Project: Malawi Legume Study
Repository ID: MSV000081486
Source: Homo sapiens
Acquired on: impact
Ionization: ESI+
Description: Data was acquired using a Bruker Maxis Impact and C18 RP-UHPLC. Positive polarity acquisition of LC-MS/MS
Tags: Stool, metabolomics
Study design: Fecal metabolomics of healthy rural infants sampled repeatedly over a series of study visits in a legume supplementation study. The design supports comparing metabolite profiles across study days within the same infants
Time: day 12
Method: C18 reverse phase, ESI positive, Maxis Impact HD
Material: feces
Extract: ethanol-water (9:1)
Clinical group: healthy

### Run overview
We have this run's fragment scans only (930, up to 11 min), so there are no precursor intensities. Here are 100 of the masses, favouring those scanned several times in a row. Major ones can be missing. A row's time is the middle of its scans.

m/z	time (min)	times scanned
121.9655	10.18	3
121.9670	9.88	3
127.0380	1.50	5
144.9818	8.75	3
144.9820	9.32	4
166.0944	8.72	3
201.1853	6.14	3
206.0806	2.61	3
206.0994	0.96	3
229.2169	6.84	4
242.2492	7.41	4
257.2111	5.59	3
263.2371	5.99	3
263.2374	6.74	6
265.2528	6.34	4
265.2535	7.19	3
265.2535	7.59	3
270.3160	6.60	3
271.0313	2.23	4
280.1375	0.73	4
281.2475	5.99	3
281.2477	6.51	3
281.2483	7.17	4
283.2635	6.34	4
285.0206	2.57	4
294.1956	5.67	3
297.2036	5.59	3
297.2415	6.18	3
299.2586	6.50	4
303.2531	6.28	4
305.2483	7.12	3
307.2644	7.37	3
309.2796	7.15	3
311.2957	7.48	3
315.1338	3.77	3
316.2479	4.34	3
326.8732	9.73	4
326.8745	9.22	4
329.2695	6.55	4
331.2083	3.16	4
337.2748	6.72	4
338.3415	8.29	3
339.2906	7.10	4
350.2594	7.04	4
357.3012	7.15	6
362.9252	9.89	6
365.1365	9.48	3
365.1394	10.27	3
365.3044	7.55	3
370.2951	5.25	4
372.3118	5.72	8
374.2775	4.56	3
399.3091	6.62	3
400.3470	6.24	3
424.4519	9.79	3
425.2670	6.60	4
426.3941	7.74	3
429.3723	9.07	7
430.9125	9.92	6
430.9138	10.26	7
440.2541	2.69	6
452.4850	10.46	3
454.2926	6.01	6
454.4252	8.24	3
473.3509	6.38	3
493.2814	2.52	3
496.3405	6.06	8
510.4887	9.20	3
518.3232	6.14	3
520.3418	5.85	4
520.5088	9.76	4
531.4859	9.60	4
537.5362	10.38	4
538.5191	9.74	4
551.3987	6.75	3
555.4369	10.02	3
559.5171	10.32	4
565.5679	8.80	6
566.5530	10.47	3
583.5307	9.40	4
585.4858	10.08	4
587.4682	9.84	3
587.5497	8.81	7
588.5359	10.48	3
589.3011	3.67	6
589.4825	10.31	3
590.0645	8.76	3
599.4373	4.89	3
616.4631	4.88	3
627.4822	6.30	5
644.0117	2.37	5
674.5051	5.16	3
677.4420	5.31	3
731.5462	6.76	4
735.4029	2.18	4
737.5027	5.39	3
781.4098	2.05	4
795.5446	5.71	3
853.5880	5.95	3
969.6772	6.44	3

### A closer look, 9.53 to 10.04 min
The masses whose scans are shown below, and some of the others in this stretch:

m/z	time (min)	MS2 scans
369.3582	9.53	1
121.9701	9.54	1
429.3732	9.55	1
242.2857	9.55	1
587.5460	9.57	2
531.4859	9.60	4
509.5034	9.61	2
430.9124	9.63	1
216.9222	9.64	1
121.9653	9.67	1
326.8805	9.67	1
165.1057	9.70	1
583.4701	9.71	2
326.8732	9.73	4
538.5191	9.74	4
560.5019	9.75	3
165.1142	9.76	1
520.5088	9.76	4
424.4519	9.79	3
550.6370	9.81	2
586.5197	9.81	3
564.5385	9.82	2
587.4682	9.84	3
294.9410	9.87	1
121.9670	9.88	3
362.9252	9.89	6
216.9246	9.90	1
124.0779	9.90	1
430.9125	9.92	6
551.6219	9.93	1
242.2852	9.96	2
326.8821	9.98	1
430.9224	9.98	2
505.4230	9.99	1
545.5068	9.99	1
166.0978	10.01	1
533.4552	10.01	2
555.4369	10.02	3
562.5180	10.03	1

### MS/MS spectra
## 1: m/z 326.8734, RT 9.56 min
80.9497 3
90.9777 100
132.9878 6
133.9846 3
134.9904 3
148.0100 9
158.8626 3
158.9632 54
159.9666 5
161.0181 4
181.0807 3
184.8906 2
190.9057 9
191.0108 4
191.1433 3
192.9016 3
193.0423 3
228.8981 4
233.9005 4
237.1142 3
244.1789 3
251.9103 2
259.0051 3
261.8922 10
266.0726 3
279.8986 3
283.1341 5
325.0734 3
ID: Likely inorganic or metal-containing ion.

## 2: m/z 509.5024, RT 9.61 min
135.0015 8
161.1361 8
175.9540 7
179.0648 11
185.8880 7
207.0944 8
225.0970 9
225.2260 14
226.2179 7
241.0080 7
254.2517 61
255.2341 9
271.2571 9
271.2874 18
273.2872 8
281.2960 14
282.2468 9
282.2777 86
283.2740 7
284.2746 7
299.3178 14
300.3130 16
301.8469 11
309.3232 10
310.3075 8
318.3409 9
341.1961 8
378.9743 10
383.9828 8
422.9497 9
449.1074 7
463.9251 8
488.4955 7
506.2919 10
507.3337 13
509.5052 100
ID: Composition C32H65N2O2+; not identified further. This scan alone may not settle the call.

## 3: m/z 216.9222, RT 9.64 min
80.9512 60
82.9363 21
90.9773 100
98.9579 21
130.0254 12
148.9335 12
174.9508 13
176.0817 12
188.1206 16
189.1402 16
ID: Likely inorganic or metal-containing ion.

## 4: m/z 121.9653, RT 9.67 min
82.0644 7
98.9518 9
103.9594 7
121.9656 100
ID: Likely inorganic or metal-containing ion.

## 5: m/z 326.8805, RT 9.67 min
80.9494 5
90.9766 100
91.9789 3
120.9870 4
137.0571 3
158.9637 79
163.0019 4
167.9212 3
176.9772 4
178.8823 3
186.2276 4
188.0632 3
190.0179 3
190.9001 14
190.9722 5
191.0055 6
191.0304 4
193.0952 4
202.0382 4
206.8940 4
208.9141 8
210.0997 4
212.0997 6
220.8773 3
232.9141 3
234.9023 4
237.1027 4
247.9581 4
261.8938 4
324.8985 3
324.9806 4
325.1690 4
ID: Likely inorganic or metal-containing ion. This scan alone may not settle the call.

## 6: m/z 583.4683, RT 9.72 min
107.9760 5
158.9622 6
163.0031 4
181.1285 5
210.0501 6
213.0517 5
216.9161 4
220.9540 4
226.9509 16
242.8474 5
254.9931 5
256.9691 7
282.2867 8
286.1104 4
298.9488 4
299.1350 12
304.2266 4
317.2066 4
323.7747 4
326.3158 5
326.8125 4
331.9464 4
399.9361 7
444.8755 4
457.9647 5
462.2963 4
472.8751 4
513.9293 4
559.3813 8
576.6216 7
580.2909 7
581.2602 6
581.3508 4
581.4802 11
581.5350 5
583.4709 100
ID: Tentative composition C36H64NaO4+. Another ion of the same compound would help confirm this.

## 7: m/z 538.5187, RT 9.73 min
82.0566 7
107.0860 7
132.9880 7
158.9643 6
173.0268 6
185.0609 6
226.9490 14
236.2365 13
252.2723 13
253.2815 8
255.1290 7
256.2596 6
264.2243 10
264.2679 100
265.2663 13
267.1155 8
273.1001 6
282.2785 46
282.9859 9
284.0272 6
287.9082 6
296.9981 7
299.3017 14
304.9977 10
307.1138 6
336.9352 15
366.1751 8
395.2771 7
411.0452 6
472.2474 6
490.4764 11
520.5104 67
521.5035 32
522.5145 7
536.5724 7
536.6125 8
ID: The fragments point to ceramide: Cer 18:1;O2/16:0, C34H67NO3, [M+H]+.
Peak assignments:
520.5104 = C34H66NO2+ (loss of H2O)
282.2785 = C18H36NO+
264.2679 = C18H34N+
236.2365 = C16H30N+
107.0860 = C8H11+

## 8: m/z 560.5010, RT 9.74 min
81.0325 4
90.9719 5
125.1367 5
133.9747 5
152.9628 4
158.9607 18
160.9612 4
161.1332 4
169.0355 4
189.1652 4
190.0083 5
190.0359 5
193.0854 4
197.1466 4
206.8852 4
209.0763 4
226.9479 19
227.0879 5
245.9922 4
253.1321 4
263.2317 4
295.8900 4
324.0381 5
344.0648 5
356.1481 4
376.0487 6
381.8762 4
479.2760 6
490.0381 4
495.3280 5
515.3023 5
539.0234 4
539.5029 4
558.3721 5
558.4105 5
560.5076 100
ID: Comes out with scan 7, and the two masses fit one molecule, C34H67NO3, as [M+H]+ there and [M+Na]+ here. From this scan alone: Tentative composition C36H66NO3+. This scan alone may not settle the call.

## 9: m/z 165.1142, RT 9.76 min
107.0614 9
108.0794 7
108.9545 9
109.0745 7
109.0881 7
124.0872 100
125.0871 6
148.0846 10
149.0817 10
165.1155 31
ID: Tentative composition C8H13N4+. This scan alone may not settle the call.
Peak assignments:
165.1155 = C8H13N4+ (precursor)
149.0817 = C7H9N4+ (loss of CH4)
124.0872 = C6H10N3+ (loss of C2H3N)
107.0614 = C6H7N2+ (loss of C2H6N2)

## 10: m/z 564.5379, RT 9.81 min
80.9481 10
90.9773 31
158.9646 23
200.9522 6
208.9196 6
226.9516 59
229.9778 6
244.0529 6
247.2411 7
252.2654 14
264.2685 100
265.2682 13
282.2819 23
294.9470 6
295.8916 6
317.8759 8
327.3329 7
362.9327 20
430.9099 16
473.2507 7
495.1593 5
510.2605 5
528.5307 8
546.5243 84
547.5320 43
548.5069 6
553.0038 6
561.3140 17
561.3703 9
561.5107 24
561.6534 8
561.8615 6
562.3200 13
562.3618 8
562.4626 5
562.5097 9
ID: Cer 18:1;O2/18:1, C36H69NO3, [M+H]+; ceramide by its class-specific fragments.
Peak assignments:
548.5069 = C35H66NO3+ (loss of CH4)
546.5243 = C36H68NO2+ (loss of H2O)
282.2819 = C18H36NO+
264.2685 = C18H34N+
247.2411 = C18H31+

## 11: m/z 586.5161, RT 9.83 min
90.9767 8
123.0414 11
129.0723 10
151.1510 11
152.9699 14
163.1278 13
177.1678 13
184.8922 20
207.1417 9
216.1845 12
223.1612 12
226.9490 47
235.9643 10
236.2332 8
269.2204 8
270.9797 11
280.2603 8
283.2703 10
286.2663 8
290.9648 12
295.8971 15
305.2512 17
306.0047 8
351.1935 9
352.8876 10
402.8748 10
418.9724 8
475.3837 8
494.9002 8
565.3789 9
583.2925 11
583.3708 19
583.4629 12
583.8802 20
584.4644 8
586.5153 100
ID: Elutes with scan 10, and together they fit one molecule, C36H69NO3, as [M+H]+ there and [M+Na]+ here. So this ion is probably C36H69NNaO3+.

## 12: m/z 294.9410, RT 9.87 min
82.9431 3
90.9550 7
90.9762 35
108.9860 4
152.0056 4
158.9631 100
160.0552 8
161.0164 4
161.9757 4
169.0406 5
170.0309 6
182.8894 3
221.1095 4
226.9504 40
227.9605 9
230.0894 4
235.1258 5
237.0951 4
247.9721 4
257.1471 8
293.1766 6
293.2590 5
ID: Likely salt cluster ion.

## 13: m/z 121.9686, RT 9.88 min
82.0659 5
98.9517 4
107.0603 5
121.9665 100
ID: Likely inorganic or metal-containing ion. This scan alone may not settle the call.

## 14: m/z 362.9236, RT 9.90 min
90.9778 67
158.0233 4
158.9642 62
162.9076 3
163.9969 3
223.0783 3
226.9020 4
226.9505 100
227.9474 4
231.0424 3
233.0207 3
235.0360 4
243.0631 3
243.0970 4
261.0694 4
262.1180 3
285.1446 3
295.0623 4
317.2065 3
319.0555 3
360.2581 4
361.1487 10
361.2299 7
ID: Likely salt cluster ion.

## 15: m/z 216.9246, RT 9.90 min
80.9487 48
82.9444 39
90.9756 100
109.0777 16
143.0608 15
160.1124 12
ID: Likely salt cluster ion: C2O2ClF3Na3+. This scan alone may not settle the call.

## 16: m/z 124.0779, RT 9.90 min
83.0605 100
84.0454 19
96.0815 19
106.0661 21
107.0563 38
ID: Small ions: 106.0661 C7H8N+, 96.0815 C6H10N+, 84.0454 C4H6NO+.

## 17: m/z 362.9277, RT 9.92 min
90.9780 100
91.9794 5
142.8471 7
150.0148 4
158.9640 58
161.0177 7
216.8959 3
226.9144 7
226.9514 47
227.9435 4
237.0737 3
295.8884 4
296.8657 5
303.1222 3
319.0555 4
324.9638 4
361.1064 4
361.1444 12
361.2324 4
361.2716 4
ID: Likely salt cluster ion.

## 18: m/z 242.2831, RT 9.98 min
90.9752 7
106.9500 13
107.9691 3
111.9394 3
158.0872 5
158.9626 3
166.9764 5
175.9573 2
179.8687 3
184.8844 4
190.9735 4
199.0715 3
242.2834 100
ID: Tentative composition C16H36N+. This scan alone may not settle the call.

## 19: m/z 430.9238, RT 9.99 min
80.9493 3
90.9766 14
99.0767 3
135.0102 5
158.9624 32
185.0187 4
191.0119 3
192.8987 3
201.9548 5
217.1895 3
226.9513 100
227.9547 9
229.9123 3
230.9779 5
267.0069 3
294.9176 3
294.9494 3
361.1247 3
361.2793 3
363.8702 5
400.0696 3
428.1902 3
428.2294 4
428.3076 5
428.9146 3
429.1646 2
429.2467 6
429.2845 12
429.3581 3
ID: Likely inorganic or metal-containing ion.

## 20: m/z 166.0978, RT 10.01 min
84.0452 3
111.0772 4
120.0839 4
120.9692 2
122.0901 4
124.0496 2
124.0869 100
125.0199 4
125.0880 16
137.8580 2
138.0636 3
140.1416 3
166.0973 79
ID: C8H12N3O+; most likely C8H11N3O as [M+H]+. No structure assigned. This scan alone may not settle the call.
Chance of each structure for C8H11N3O [M+H]+:
17% N-(4,6-dimethylpyrimidin-2-yl)acetamide, CC(=O)Nc1nc(C)cc(C)n1
83% something else
Peak assignments:
166.0973 = C8H12N3O+ (precursor)
124.0869 = C6H10N3+ (loss of C2H2O)

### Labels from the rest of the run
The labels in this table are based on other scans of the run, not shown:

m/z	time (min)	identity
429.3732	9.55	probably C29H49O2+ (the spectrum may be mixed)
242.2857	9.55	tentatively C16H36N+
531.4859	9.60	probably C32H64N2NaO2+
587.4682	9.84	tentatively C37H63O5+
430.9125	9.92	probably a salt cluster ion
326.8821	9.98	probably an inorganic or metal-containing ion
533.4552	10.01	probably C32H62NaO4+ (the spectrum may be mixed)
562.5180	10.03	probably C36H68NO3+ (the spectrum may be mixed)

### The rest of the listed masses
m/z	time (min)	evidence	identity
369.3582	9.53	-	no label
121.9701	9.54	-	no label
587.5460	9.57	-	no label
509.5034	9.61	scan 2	probably C32H65N2O2+
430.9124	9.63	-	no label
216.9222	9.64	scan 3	probably an inorganic or metal-containing ion
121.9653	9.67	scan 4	probably an inorganic or metal-containing ion
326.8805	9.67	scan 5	probably an inorganic or metal-containing ion
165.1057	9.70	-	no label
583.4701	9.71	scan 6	tentatively C36H64NaO4+
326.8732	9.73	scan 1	probably an inorganic or metal-containing ion
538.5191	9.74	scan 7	Cer 18:1;O2/16:0, C34H67NO3 [M+H]+
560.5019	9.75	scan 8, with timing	tentatively C36H66NO3+, though it may just be [M+Na]+ of the molecule that gives 538.5191 (Cer 18:1;O2/16:0)
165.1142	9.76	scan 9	tentatively C8H13N4+
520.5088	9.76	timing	probably [M+H-H2O]+ of the molecule that gives 538.5191 (Cer 18:1;O2/16:0)
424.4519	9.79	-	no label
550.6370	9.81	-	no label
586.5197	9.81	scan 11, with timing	probably [M+Na]+ of the molecule that gives 564.5385 (Cer 18:1;O2/18:1)
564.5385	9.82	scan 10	Cer 18:1;O2/18:1, C36H69NO3 [M+H]+
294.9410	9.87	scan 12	probably a salt cluster ion
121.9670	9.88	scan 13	probably an inorganic or metal-containing ion
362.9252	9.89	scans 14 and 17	probably a salt cluster ion
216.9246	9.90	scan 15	probably a salt cluster ion
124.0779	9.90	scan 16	no label
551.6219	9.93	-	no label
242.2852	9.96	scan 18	tentatively C16H36N+
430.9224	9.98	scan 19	probably an inorganic or metal-containing ion
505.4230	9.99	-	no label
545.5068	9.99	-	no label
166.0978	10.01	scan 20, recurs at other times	probably C8H11N3O [M+H]+ (perhaps background, or a peak's tail)
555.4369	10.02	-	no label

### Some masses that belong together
- At 9.74 min, 2 masses probably come from one molecule, Cer 18:1;O2/16:0 (C34H67NO3): 538.5191 [M+H]+ and 520.5088 [M+H-H2O]+.
- At 9.82 min, 2 masses probably come from one molecule, Cer 18:1;O2/18:1 (C36H69NO3): 564.5385 [M+H]+ and 586.5197 [M+Na]+.